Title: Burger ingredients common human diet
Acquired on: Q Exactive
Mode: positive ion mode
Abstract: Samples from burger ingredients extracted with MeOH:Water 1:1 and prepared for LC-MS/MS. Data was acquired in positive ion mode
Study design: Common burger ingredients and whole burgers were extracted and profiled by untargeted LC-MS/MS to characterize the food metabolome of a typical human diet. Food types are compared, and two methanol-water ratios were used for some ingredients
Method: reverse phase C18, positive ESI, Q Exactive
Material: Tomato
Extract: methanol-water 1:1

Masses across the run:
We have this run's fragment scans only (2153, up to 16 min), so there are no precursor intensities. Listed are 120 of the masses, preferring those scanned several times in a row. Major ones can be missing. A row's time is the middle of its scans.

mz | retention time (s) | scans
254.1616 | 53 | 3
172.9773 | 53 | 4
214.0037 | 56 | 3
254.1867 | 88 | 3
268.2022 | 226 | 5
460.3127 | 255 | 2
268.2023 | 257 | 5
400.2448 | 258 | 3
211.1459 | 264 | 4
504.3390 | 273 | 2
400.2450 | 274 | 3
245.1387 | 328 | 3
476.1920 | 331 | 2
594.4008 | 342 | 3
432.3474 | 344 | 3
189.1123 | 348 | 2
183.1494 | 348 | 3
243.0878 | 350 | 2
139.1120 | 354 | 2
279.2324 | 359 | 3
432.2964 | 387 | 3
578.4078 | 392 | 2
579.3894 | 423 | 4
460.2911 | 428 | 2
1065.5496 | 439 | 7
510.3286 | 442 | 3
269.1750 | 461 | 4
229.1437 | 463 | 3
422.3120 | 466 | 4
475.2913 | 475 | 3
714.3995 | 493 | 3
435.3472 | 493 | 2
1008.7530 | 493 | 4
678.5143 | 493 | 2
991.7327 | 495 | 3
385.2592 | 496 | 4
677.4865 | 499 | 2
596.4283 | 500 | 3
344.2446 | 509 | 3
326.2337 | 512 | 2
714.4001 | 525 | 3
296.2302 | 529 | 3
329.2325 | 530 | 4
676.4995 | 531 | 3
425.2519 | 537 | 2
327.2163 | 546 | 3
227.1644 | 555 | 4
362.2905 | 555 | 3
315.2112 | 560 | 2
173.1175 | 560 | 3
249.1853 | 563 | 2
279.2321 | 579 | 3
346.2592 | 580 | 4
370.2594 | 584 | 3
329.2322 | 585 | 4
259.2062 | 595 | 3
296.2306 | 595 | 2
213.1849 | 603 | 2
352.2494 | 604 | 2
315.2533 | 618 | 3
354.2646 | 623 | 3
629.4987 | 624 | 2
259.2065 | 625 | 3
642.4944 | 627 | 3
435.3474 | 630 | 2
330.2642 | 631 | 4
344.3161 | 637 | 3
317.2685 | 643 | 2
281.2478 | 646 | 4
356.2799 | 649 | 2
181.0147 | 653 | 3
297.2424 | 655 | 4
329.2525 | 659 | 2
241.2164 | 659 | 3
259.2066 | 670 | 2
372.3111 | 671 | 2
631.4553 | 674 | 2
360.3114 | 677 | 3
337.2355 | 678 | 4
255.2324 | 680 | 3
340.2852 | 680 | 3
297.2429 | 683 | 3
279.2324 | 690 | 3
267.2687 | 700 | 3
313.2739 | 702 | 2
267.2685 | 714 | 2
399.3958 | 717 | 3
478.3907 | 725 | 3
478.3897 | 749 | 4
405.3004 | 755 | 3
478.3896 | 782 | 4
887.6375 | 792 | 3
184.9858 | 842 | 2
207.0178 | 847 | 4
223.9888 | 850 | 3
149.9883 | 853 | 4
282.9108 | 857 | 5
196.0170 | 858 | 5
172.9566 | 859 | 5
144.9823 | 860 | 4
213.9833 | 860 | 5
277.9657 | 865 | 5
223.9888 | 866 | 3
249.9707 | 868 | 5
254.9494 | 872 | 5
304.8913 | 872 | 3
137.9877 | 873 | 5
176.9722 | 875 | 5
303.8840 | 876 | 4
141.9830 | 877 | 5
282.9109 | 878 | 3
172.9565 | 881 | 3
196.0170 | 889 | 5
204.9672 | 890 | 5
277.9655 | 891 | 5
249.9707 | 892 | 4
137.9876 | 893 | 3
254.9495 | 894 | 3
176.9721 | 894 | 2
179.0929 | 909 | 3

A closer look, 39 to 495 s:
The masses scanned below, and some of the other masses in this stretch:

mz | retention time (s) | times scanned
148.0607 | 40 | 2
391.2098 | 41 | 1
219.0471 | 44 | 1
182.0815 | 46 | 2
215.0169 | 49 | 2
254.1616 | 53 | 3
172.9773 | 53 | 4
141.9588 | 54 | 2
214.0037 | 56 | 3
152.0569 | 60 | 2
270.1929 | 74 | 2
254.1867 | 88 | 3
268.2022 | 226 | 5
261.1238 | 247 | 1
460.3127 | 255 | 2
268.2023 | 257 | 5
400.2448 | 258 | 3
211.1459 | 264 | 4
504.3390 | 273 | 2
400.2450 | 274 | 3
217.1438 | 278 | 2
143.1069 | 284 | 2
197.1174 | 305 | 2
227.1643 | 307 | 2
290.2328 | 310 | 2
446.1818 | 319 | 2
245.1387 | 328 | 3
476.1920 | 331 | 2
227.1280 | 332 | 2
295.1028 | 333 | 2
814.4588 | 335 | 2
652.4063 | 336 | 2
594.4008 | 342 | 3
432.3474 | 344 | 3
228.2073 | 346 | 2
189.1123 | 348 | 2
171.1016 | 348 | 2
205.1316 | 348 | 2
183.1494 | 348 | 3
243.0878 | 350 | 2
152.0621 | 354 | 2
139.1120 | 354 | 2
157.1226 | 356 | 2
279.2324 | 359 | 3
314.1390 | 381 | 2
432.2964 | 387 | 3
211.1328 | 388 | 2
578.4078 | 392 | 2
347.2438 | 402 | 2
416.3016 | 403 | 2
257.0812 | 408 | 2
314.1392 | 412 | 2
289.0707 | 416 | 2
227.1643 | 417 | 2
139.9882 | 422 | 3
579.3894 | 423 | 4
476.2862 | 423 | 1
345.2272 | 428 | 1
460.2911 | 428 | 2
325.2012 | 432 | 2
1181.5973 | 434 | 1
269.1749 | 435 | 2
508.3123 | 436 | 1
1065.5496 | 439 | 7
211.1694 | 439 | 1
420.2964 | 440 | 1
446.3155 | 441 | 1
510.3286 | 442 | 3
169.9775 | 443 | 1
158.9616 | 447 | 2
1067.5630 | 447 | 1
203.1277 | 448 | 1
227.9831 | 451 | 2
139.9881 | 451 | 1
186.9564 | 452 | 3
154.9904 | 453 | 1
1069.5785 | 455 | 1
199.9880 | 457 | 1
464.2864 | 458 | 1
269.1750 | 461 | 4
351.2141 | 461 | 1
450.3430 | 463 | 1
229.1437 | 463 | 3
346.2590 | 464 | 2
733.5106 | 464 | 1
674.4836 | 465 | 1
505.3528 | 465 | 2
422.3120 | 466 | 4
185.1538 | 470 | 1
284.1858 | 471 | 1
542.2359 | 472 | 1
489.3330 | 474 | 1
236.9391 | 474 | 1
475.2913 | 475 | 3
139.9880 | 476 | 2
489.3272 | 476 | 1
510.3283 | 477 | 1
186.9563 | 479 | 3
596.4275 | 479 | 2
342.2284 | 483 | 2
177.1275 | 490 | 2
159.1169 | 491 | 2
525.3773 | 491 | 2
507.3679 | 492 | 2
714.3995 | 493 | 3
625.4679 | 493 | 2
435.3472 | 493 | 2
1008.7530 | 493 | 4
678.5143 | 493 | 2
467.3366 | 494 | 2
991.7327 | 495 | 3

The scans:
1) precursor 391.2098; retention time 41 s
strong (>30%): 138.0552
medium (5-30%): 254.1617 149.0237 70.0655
By mass alone: 138.0552 C7H8NO2+, 70.0655 C4H8N+. Formula: undetermined. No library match.

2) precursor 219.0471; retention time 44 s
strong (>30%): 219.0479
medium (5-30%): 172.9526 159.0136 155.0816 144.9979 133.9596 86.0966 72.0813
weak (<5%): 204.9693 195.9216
Formula: undetermined. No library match.

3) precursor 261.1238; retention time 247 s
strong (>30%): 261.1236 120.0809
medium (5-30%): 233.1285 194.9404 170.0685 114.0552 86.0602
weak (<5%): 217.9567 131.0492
Likely cyclo(-L-Phe-D-6-Hyp), O=C1C(Cc2ccccc2)N=C(O)C2(O)CCCN12 or a close isomer (C14H16N2O3, [M+H]+). (p = 0.71). Class: Carboxylic acids and derivatives.
Peaks: m/z 86.0602 C4H8NO+; m/z 114.0552 C5H8NO2+; m/z 120.0809 C8H10N+; m/z 233.1285 C13H17N2O2+ (loss of CO); m/z 261.1236 precursor

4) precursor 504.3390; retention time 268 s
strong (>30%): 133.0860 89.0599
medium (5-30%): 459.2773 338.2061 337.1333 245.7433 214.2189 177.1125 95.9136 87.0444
[M+NH4]+ of C22H46O11; best candidate, uncertain: CCOCCOCCOCCOCCOCCOCCOCCOCCOCCOCCO. (p = 0.62).
Candidates for C22H46O11 [M+NH4]+, with the chance of each: CCOCCOCCOCCOCCOCCOCCOCCOCCOCCOCCO 0.62; OCCOCCOCCOCCOCCCCOCCOCCOCCOCCOCCO 0.03; none of these 0.35
Peaks: m/z 87.0444 C4H7O2+; m/z 89.0599 C4H9O2+; m/z 133.0860 C6H13O3+; m/z 177.1125 C8H17O4+

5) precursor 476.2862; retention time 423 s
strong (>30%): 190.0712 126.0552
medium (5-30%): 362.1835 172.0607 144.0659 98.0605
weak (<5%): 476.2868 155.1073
By mass alone: 172.0607 C7H10NO4+, 144.0659 C6H10NO3+, 126.0552 C6H8NO2+, 98.0605 C5H8NO+. Formula: undetermined. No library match.

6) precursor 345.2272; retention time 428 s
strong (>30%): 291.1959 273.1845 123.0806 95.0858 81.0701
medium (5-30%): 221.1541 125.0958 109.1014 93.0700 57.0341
C18H33O6+; most likely C18H32O6 as [M+H]+. No structure assigned. (p = 0.87).
Candidates for C18H32O6 [M+H]+, with the chance of each: delta14-10-PhytoF, CCC(O)C=CC1OC(C(O)CCCCCCCC(=O)O)CC1O 0.07; FA 18:2+4O, CCC(O)C1CC(O)C(C=CC(O)CCCCCCCC(=O)O)O1 0.06; delta10-13-PhytoF, CCC1OC(C(O)C=CC(O)CCCCCCCC(=O)O)CC1O 0.04; delta14-9-PhytoF, CCC(O)C=CC(O)C1CC(O)C(CCCCCCCC(=O)O)O1 0.04; none of these 0.79
Peaks: m/z 57.0341 C3H5O+; m/z 81.0701 C6H9+; m/z 93.0700 C7H9+; m/z 95.0858 C7H11+; m/z 109.1014 C8H13+; m/z 123.0806 C8H11O+; m/z 125.0958 C8H13O+; m/z 273.1845 C18H25O2+; m/z 291.1959 C18H27O3+ (loss of 3 H2O)

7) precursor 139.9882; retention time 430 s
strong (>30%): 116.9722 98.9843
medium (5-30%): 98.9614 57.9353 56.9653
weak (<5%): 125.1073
Reads as inorganic or metal-containing ion. (p = 0.80)

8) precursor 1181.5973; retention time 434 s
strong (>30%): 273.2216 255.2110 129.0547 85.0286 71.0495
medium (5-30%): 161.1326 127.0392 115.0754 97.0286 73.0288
[M+H]+ of C56H92O26; a weak lead is CC1CCC2(OC1)OC1CC3C4CCC5CC(OC6OC(CO)C(OC7OC(CO)C(O)C(OC8OCC(O)C(O)C8O)C7OC7OC(CO)C(O)C(O)C7O)C(O)C6OC6OC(C)C(O)C(O)C6O)CCC5(C)C4CCC3(C)C1C2C or something close to it. (p = 0.53). Class: Steroids and steroid derivatives.
Peaks: m/z 71.0495 C4H7O+; m/z 73.0288 C3H5O2+; m/z 85.0286 C4H5O2+; m/z 97.0286 C5H5O2+; m/z 115.0754 C6H11O2+; m/z 127.0392 C6H7O3+; m/z 129.0547 C6H9O3+; m/z 161.1326 C12H17+; m/z 255.2110 C19H27+; m/z 273.2216 C19H29O+

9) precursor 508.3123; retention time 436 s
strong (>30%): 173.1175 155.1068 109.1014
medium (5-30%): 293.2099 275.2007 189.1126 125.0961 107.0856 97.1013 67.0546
Tentative composition C24H46NO10+. (p = 0.78).
Peaks: m/z 67.0546 C5H7+; m/z 97.1013 C7H13+; m/z 107.0856 C8H11+; m/z 109.1014 C8H13+; m/z 125.0961 C8H13O+; m/z 155.1068 C9H15O2+; m/z 173.1175 C9H17O3+; m/z 189.1126 C9H17O4+; m/z 275.2007 C18H27O2+

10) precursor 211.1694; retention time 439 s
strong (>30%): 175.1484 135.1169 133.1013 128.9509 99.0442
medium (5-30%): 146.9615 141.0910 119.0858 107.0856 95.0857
C13H23O2+; most likely C13H22O2 as [M+H]+. No structure assigned. (p = 0.80).
Peaks: m/z 95.0857 C7H11+; m/z 99.0442 C5H7O2+; m/z 107.0856 C8H11+; m/z 133.1013 C10H13+; m/z 135.1169 C10H15+ (loss of C3H8O2); m/z 141.0910 C8H13O2+ (loss of C5H10); m/z 175.1484 C13H19+ (loss of 2 H2O)

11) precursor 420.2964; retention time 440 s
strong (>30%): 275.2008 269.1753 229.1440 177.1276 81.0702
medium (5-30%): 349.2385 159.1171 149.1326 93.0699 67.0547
C21H42NO7+; most likely C21H38O7 as [M+NH4]+. No structure assigned. (p = 0.81).
Peaks: m/z 67.0547 C5H7+; m/z 81.0702 C6H9+; m/z 93.0699 C7H9+; m/z 149.1326 C11H17+; m/z 159.1171 C12H15+; m/z 177.1276 C12H17O+; m/z 229.1440 C12H21O4+; m/z 275.2008 C18H27O2+; m/z 349.2385 C21H33O4+

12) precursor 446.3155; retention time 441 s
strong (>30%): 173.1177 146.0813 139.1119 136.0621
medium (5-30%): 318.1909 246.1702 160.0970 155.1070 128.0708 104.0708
By mass alone: 173.1177 C9H17O3+, 160.0970 C7H14NO3+, 155.1070 C9H15O2+, 146.0813 C6H12NO3+, 139.1119 C9H15O+, 136.0621 C5H6N5+, 128.0708 C6H10NO2+, 104.0708 C4H10NO2+. Formula: undetermined. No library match.

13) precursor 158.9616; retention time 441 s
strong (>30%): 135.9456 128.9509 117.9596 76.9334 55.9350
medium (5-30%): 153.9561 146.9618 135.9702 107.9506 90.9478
Reads as salt cluster ion. (p = 0.80)

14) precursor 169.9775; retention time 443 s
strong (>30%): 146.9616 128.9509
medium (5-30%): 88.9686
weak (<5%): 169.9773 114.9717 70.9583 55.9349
Reads as inorganic or metal-containing ion. (p = 0.80)

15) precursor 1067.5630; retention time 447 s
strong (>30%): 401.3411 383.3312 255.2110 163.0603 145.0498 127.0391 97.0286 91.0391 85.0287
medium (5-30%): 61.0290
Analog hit: Mogroside IV-A | CC(CCC(OC1OC(COC2OC(CO)C(O)C(O)C2O)C(O)C(O)C1O)C(C)(C)O)C1CCC2(C)C3CC=C4C(CCC(OC5OC(COC6OC(CO)C(O)C(O)C6O)C(O)C(O)C5O)C4(C)C)C3(C)C(O)CC12C | [M+H]+ | delta -58.0419 | -C3H6O. Formula C51H86O23, [M+H]+. The scaffold is a hypothesis.
Peaks: m/z 61.0290 C2H5O2+; m/z 85.0287 C4H5O2+; m/z 97.0286 C5H5O2+; m/z 127.0391 C6H7O3+; m/z 145.0498 C6H9O4+; m/z 163.0603 C6H11O5+; m/z 383.3312 C27H43O+; m/z 401.3411 C27H45O2+

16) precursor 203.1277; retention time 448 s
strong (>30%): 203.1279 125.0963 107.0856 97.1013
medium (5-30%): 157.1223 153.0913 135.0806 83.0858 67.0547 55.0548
[M+H]+ of C10H18O4; best candidate, uncertain: COC(=O)CCCCCCCC(=O)O. (p = 0.66).
Candidates for C10H18O4 [M+H]+, with the chance of each: COC(=O)CCCCCCCC(=O)O 0.66; Sebacic acid, O=C(O)CCCCCCCCC(=O)O 0.09; none of these 0.25
Peaks: m/z 55.0548 C4H7+; m/z 67.0547 C5H7+; m/z 83.0858 C6H11+; m/z 97.1013 C7H13+; m/z 107.0856 C8H11+; m/z 125.0963 C8H13O+ (loss of C2H6O3); m/z 135.0806 C9H11O+; m/z 153.0913 C9H13O2+; m/z 157.1223 C9H17O2+ (loss of CH2O2); m/z 203.1279 precursor

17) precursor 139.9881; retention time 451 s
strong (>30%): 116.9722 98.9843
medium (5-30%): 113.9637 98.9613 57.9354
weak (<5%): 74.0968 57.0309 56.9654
Reads as inorganic or metal-containing ion. (p = 0.80)

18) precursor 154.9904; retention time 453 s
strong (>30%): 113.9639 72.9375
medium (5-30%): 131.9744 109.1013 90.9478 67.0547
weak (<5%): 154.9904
Reads as inorganic or metal-containing ion. (p = 0.80)

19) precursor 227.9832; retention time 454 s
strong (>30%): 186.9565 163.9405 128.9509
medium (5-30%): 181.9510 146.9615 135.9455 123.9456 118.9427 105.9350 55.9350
Reads as inorganic or metal-containing ion. (p = 0.80)

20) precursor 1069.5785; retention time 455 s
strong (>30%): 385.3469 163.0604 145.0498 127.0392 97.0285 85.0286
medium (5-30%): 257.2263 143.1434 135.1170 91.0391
Ion formula C51H89O23+; adduct and structure open. (p = 0.99). Class: Steroids and steroid derivatives.
Peaks: m/z 85.0286 C4H5O2+; m/z 91.0391 C3H7O3+; m/z 97.0285 C5H5O2+; m/z 127.0392 C6H7O3+; m/z 135.1170 C10H15+; m/z 143.1434 C9H19O+; m/z 145.0498 C6H9O4+; m/z 163.0604 C6H11O5+; m/z 257.2263 C19H29+; m/z 385.3469 C27H45O+

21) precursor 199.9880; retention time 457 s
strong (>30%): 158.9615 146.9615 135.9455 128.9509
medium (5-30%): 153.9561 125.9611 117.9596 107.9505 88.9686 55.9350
Reads as inorganic or metal-containing ion. (p = 0.80)

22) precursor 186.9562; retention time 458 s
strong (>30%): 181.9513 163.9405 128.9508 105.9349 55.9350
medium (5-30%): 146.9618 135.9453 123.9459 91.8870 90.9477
Reads as inorganic or metal-containing ion. (p = 0.80)

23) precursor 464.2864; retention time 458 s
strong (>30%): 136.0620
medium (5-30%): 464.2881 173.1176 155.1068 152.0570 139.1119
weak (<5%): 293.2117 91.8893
C23H38N5O5+; most likely C23H37N5O5 as [M+H]+. No structure assigned. (p = 0.72).
Peaks: m/z 136.0620 C5H6N5+; m/z 139.1119 C9H15O+; m/z 152.0570 C5H6N5O+; m/z 155.1068 C9H15O2+; m/z 173.1176 C9H17O3+; m/z 293.2117 C18H29O3+; m/z 464.2881 precursor

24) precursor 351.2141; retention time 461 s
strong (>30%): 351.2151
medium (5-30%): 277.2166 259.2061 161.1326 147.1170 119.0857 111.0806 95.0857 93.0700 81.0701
C18H32NaO5+; most likely C18H32O5 as [M+Na]+. No structure assigned. This ion alone may not settle the call. (p = 0.91).
Peaks: m/z 81.0701 C6H9+; m/z 93.0700 C7H9+; m/z 95.0857 C7H11+; m/z 111.0806 C7H11O+; m/z 119.0857 C9H11+; m/z 147.1170 C11H15+; m/z 161.1326 C12H17+; m/z 259.2061 C18H27O+; m/z 277.2166 C18H29O2+; m/z 351.2151 precursor

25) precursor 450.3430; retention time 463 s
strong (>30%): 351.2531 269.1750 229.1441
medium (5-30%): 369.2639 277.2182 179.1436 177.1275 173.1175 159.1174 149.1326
By mass alone: 173.1175 C9H17O3+, 159.1174 C12H15+, 149.1326 C11H17+. Ranked ion formulas (unconfirmed): C23H48NO7+, score 0.40. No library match.

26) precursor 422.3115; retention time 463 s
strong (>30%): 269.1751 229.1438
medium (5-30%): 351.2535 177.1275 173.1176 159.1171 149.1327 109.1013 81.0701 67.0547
Ion formula C21H44NO7+; adduct and structure open. (p = 0.97). Class: Fatty Acyls.
Peaks: m/z 67.0547 C5H7+; m/z 81.0701 C6H9+; m/z 109.1013 C8H13+; m/z 149.1327 C11H17+; m/z 159.1171 C12H15+; m/z 173.1176 C9H17O3+; m/z 177.1275 C12H17O+; m/z 229.1438 C12H21O4+; m/z 351.2535 C21H35O4+

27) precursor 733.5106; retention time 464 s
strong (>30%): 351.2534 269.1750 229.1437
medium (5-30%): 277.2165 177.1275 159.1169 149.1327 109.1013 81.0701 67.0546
Ranked ion formulas (unconfirmed): C39H73O12+, score 0.76. Top candidate: [M+H]+ of C39H72O12. Assuming C39H73O12+: peaks explained: 351.2534 C21H35O4+, 277.2165 C18H29O2+, 269.1750 C15H25O4+, 229.1437 C12H21O4+, 177.1275 C12H17O+, 159.1169 C12H15+, 149.1327 C11H17+, 109.1013 C8H13+, 81.0701 C6H9+, 67.0546 C5H7+. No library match.

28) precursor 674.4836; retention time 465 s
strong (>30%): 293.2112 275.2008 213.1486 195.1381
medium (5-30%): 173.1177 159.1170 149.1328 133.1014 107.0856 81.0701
C36H68NO10+; most likely C36H64O10 as [M+NH4]+. No structure assigned. (p = 0.71).
Peaks: m/z 81.0701 C6H9+; m/z 107.0856 C8H11+; m/z 133.1014 C10H13+; m/z 149.1328 C11H17+; m/z 159.1170 C12H15+; m/z 173.1177 C9H17O3+; m/z 195.1381 C12H19O2+; m/z 213.1486 C12H21O3+; m/z 275.2008 C18H27O2+; m/z 293.2112 C18H29O3+

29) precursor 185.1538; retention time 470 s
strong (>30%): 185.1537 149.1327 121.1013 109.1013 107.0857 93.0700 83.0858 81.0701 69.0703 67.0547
Likely delta-Undecalactone, CCCCCCC1CCCC(=O)O1 or a close isomer (C11H20O2, [M+H]+). (p = 0.79).
Candidates, with the chance of each: delta-Undecalactone, CCCCCCC1CCCC(=O)O1 as [M+H]+ 0.15; 11-hydroxyundecanoic acid, O=C(O)CCCCCCCCCCO as [M+H-H2O]+ 0.06; CCCCCCC1(C)CCC(=O)O1 as [M+H]+ 0.04; none of these 0.75
Peaks: m/z 67.0547 C5H7+; m/z 69.0703 C5H9+; m/z 81.0701 C6H9+; m/z 83.0858 C6H11+; m/z 93.0700 C7H9+; m/z 107.0857 C8H11+; m/z 109.1013 C8H13+ (loss of C3H8O2); m/z 149.1327 C11H17+ (loss of 2 H2O); m/z 185.1537 precursor

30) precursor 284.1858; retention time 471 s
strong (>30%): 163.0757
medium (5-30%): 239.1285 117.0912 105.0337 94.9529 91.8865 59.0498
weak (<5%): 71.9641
Tentative composition C15H26NO4+. Some main peaks are unassigned, so the spectrum may be mixed.

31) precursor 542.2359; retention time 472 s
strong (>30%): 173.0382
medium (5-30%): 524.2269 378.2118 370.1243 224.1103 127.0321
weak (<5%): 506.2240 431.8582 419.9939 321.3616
Precursor loses H2O to 524.2269. Ranked ion formulas (unconfirmed): C25H40N3O6S2+, score 0.15. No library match.

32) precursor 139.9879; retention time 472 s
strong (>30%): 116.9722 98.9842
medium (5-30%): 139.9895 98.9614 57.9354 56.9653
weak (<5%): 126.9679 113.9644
Reads as inorganic or metal-containing ion. (p = 0.80)

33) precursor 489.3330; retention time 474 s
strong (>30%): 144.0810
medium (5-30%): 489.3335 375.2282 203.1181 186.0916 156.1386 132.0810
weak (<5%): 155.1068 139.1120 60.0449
C28H45N2O5+; most likely C28H44N2O5 as [M+H]+. No structure assigned. (p = 0.73).
Peaks: m/z 60.0449 C2H6NO+; m/z 132.0810 C9H10N+; m/z 144.0810 C10H10N+; m/z 156.1386 C9H18NO+; m/z 186.0916 C12H12NO+; m/z 203.1181 C12H15N2O+; m/z 375.2282 C21H31N2O4+; m/z 489.3335 precursor

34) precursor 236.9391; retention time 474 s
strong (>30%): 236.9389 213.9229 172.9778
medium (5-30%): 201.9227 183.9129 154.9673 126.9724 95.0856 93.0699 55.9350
Reads as inorganic or metal-containing ion. (p = 0.80)

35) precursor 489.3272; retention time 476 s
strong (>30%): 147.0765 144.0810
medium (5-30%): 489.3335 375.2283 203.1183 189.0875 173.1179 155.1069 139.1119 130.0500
By mass alone: 173.1179 C9H17O3+, 155.1069 C9H15O2+, 147.0765 C5H11N2O3+, 144.0810 C10H10N+, 139.1119 C9H15O+, 130.0500 C5H8NO3+. Formula: undetermined. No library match.

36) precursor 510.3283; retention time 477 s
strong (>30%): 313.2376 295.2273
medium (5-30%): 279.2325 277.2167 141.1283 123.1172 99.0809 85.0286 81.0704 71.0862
C24H48NO10+; most likely C24H44O10 as [M+NH4]+. No structure assigned. (p = 0.77).
Peaks: m/z 71.0862 C5H11+; m/z 81.0704 C6H9+; m/z 85.0286 C4H5O2+; m/z 99.0809 C6H11O+; m/z 123.1172 C9H15+; m/z 141.1283 C9H17O+; m/z 277.2167 C18H29O2+; m/z 279.2325 C18H31O2+; m/z 313.2376 C18H33O4+

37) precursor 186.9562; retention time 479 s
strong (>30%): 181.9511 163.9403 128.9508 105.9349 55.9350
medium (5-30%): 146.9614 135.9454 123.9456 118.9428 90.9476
Reads as inorganic or metal-containing ion. (p = 0.80)

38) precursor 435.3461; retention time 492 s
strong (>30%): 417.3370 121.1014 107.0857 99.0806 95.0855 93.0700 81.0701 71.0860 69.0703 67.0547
Ion formula C27H47O4+; adduct and structure open. (p = 0.97).
Peaks: m/z 67.0547 C5H7+; m/z 69.0703 C5H9+; m/z 71.0860 C5H11+; m/z 81.0701 C6H9+; m/z 93.0700 C7H9+; m/z 95.0855 C7H11+; m/z 99.0806 C6H11O+; m/z 107.0857 C8H11+; m/z 417.3370 C27H45O3+ (loss of H2O)

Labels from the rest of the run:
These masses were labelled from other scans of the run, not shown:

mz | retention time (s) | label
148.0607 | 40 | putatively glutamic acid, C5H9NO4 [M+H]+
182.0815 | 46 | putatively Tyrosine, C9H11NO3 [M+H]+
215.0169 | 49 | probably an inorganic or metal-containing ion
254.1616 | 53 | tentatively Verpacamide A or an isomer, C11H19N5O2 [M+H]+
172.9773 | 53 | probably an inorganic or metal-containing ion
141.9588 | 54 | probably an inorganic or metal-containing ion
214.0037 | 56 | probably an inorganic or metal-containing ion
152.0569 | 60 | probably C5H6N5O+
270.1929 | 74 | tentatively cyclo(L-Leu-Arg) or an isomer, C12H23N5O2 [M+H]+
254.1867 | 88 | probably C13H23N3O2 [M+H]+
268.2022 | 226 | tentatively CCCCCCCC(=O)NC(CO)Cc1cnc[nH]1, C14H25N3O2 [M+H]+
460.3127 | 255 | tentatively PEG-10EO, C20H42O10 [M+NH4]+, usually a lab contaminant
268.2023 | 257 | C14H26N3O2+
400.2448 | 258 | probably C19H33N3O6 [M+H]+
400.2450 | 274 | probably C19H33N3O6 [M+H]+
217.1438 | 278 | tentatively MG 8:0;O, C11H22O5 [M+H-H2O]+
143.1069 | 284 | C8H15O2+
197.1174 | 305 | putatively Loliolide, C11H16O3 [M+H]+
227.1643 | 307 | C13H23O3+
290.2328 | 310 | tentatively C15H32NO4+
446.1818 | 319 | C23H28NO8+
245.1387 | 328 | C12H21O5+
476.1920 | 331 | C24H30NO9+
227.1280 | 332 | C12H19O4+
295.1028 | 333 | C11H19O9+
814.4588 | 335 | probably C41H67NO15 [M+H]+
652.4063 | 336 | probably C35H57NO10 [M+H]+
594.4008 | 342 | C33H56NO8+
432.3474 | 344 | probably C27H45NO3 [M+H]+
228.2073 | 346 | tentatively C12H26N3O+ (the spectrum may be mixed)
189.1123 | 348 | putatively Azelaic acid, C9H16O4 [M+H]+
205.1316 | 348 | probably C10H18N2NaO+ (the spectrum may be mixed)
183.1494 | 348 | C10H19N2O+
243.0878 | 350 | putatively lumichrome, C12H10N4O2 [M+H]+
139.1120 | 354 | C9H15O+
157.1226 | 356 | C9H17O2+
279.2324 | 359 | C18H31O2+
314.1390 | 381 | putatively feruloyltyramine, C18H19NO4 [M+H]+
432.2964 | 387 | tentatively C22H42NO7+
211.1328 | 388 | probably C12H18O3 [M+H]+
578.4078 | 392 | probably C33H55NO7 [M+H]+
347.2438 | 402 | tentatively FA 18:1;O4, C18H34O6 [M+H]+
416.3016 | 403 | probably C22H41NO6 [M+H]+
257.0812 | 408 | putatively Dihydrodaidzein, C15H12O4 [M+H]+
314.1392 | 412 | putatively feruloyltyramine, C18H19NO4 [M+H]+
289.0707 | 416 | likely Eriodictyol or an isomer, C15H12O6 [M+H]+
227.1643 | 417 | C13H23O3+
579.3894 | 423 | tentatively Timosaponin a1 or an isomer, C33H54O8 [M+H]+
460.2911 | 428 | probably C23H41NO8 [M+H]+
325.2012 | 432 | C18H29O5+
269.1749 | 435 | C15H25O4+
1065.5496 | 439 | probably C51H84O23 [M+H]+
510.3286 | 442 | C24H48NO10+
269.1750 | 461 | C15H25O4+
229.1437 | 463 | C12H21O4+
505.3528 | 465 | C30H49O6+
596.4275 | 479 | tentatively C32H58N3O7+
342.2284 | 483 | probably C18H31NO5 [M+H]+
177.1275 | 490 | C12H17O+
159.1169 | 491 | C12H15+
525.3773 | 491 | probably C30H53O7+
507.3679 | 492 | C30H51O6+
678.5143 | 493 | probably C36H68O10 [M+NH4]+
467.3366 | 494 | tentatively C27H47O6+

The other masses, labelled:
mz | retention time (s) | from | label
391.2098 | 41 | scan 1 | unknown
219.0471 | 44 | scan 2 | unknown
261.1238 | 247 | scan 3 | likely cyclo(-L-Phe-D-6-Hyp) or an isomer, C14H16N2O3 [M+H]+
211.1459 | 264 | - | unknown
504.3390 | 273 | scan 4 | tentatively CCOCCOCCOCCOCCOCCOCCOCCOCCOCCOCCO, C22H46O11 [M+NH4]+, usually a lab contaminant
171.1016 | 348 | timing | probably [M+H-H2O]+ of the molecule that gives 189.1123 (putatively Azelaic acid)
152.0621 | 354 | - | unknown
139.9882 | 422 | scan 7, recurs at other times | probably an inorganic or metal-containing ion (perhaps background, or a peak's tail)
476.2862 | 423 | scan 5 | unknown
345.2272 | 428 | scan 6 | probably C18H32O6 [M+H]+
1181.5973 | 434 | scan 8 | tentatively CC1CCC2(OC1)OC1CC3C4CCC5CC(OC6OC(CO)C(OC7OC(CO)C(O)C(OC8OCC(O)C(O)C8O)C7OC7OC(CO)C(O)C(O)C7O)C(O)C6OC6OC(C)C(O)C(O)C6O)CCC5(C)C4CCC3(C)C1C2C or an isomer, C56H92O26 [M+H]+
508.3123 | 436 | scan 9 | tentatively C24H46NO10+
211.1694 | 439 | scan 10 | probably C13H22O2 [M+H]+
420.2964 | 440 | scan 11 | probably C21H38O7 [M+NH4]+
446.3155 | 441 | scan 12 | unknown
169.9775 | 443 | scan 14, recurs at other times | probably an inorganic or metal-containing ion (perhaps background, or a peak's tail)
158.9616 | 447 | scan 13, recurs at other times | probably a salt cluster ion (perhaps background, or a peak's tail)
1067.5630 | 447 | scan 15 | probably C51H86O23 [M+H]+
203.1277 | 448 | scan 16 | tentatively COC(=O)CCCCCCCC(=O)O, C10H18O4 [M+H]+
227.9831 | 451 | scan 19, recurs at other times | probably an inorganic or metal-containing ion (perhaps background, or a peak's tail)
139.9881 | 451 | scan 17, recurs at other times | probably an inorganic or metal-containing ion (perhaps background, or a peak's tail)
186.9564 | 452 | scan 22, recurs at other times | probably an inorganic or metal-containing ion (perhaps background, or a peak's tail)
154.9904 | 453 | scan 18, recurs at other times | probably an inorganic or metal-containing ion (perhaps background, or a peak's tail)
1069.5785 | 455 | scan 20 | C51H89O23+
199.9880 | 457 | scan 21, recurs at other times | probably an inorganic or metal-containing ion (perhaps background, or a peak's tail)
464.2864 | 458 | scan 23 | probably C23H37N5O5 [M+H]+
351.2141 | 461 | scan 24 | probably C18H32O5 [M+Na]+
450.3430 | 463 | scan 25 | unknown
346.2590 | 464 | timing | probably [M+NH4]+ of the molecule that gives 351.2141 (C18H32O5)
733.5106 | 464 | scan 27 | unknown
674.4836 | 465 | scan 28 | probably C36H64O10 [M+NH4]+
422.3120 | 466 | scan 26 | C21H44NO7+
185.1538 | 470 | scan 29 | likely delta-Undecalactone or an isomer, C11H20O2 [M+H]+
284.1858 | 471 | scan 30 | tentatively C15H26NO4+ (the spectrum may be mixed)
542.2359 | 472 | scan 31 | unknown
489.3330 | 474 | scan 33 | probably C28H44N2O5 [M+H]+
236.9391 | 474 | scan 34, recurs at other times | probably an inorganic or metal-containing ion (perhaps background, or a peak's tail)
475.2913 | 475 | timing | probably [M+H-H2O]+ of the molecule that gives 510.3283 (C24H44O10)
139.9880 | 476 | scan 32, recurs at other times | probably an inorganic or metal-containing ion (perhaps background, or a peak's tail)
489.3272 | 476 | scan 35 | unknown
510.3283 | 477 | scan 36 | probably C24H44O10 [M+NH4]+
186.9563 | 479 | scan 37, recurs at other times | probably an inorganic or metal-containing ion (perhaps background, or a peak's tail)
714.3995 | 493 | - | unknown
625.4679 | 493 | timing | probably [M+H-2H2O]+ of the molecule that gives 678.5143 (C36H68O10)
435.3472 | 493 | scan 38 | C27H47O4+
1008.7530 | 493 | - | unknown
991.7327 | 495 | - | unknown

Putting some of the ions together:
- At 348 s, 2 masses probably come from one molecule, putatively Azelaic acid (C9H16O4): 189.1123 [M+H]+ and 171.1016 [M+H-H2O]+.
- At 461 s, 2 masses probably come from one molecule, C18H32O5: 351.2141 [M+Na]+ and 346.2590 [M+NH4]+.
- At 477 s, 2 masses probably come from one molecule, C24H44O10: 510.3283 [M+NH4]+ and 475.2913 [M+H-H2O]+.
- At 493 s, 2 masses probably come from one molecule, C36H68O10: 678.5143 [M+NH4]+ and 625.4679 [M+H-2H2O]+.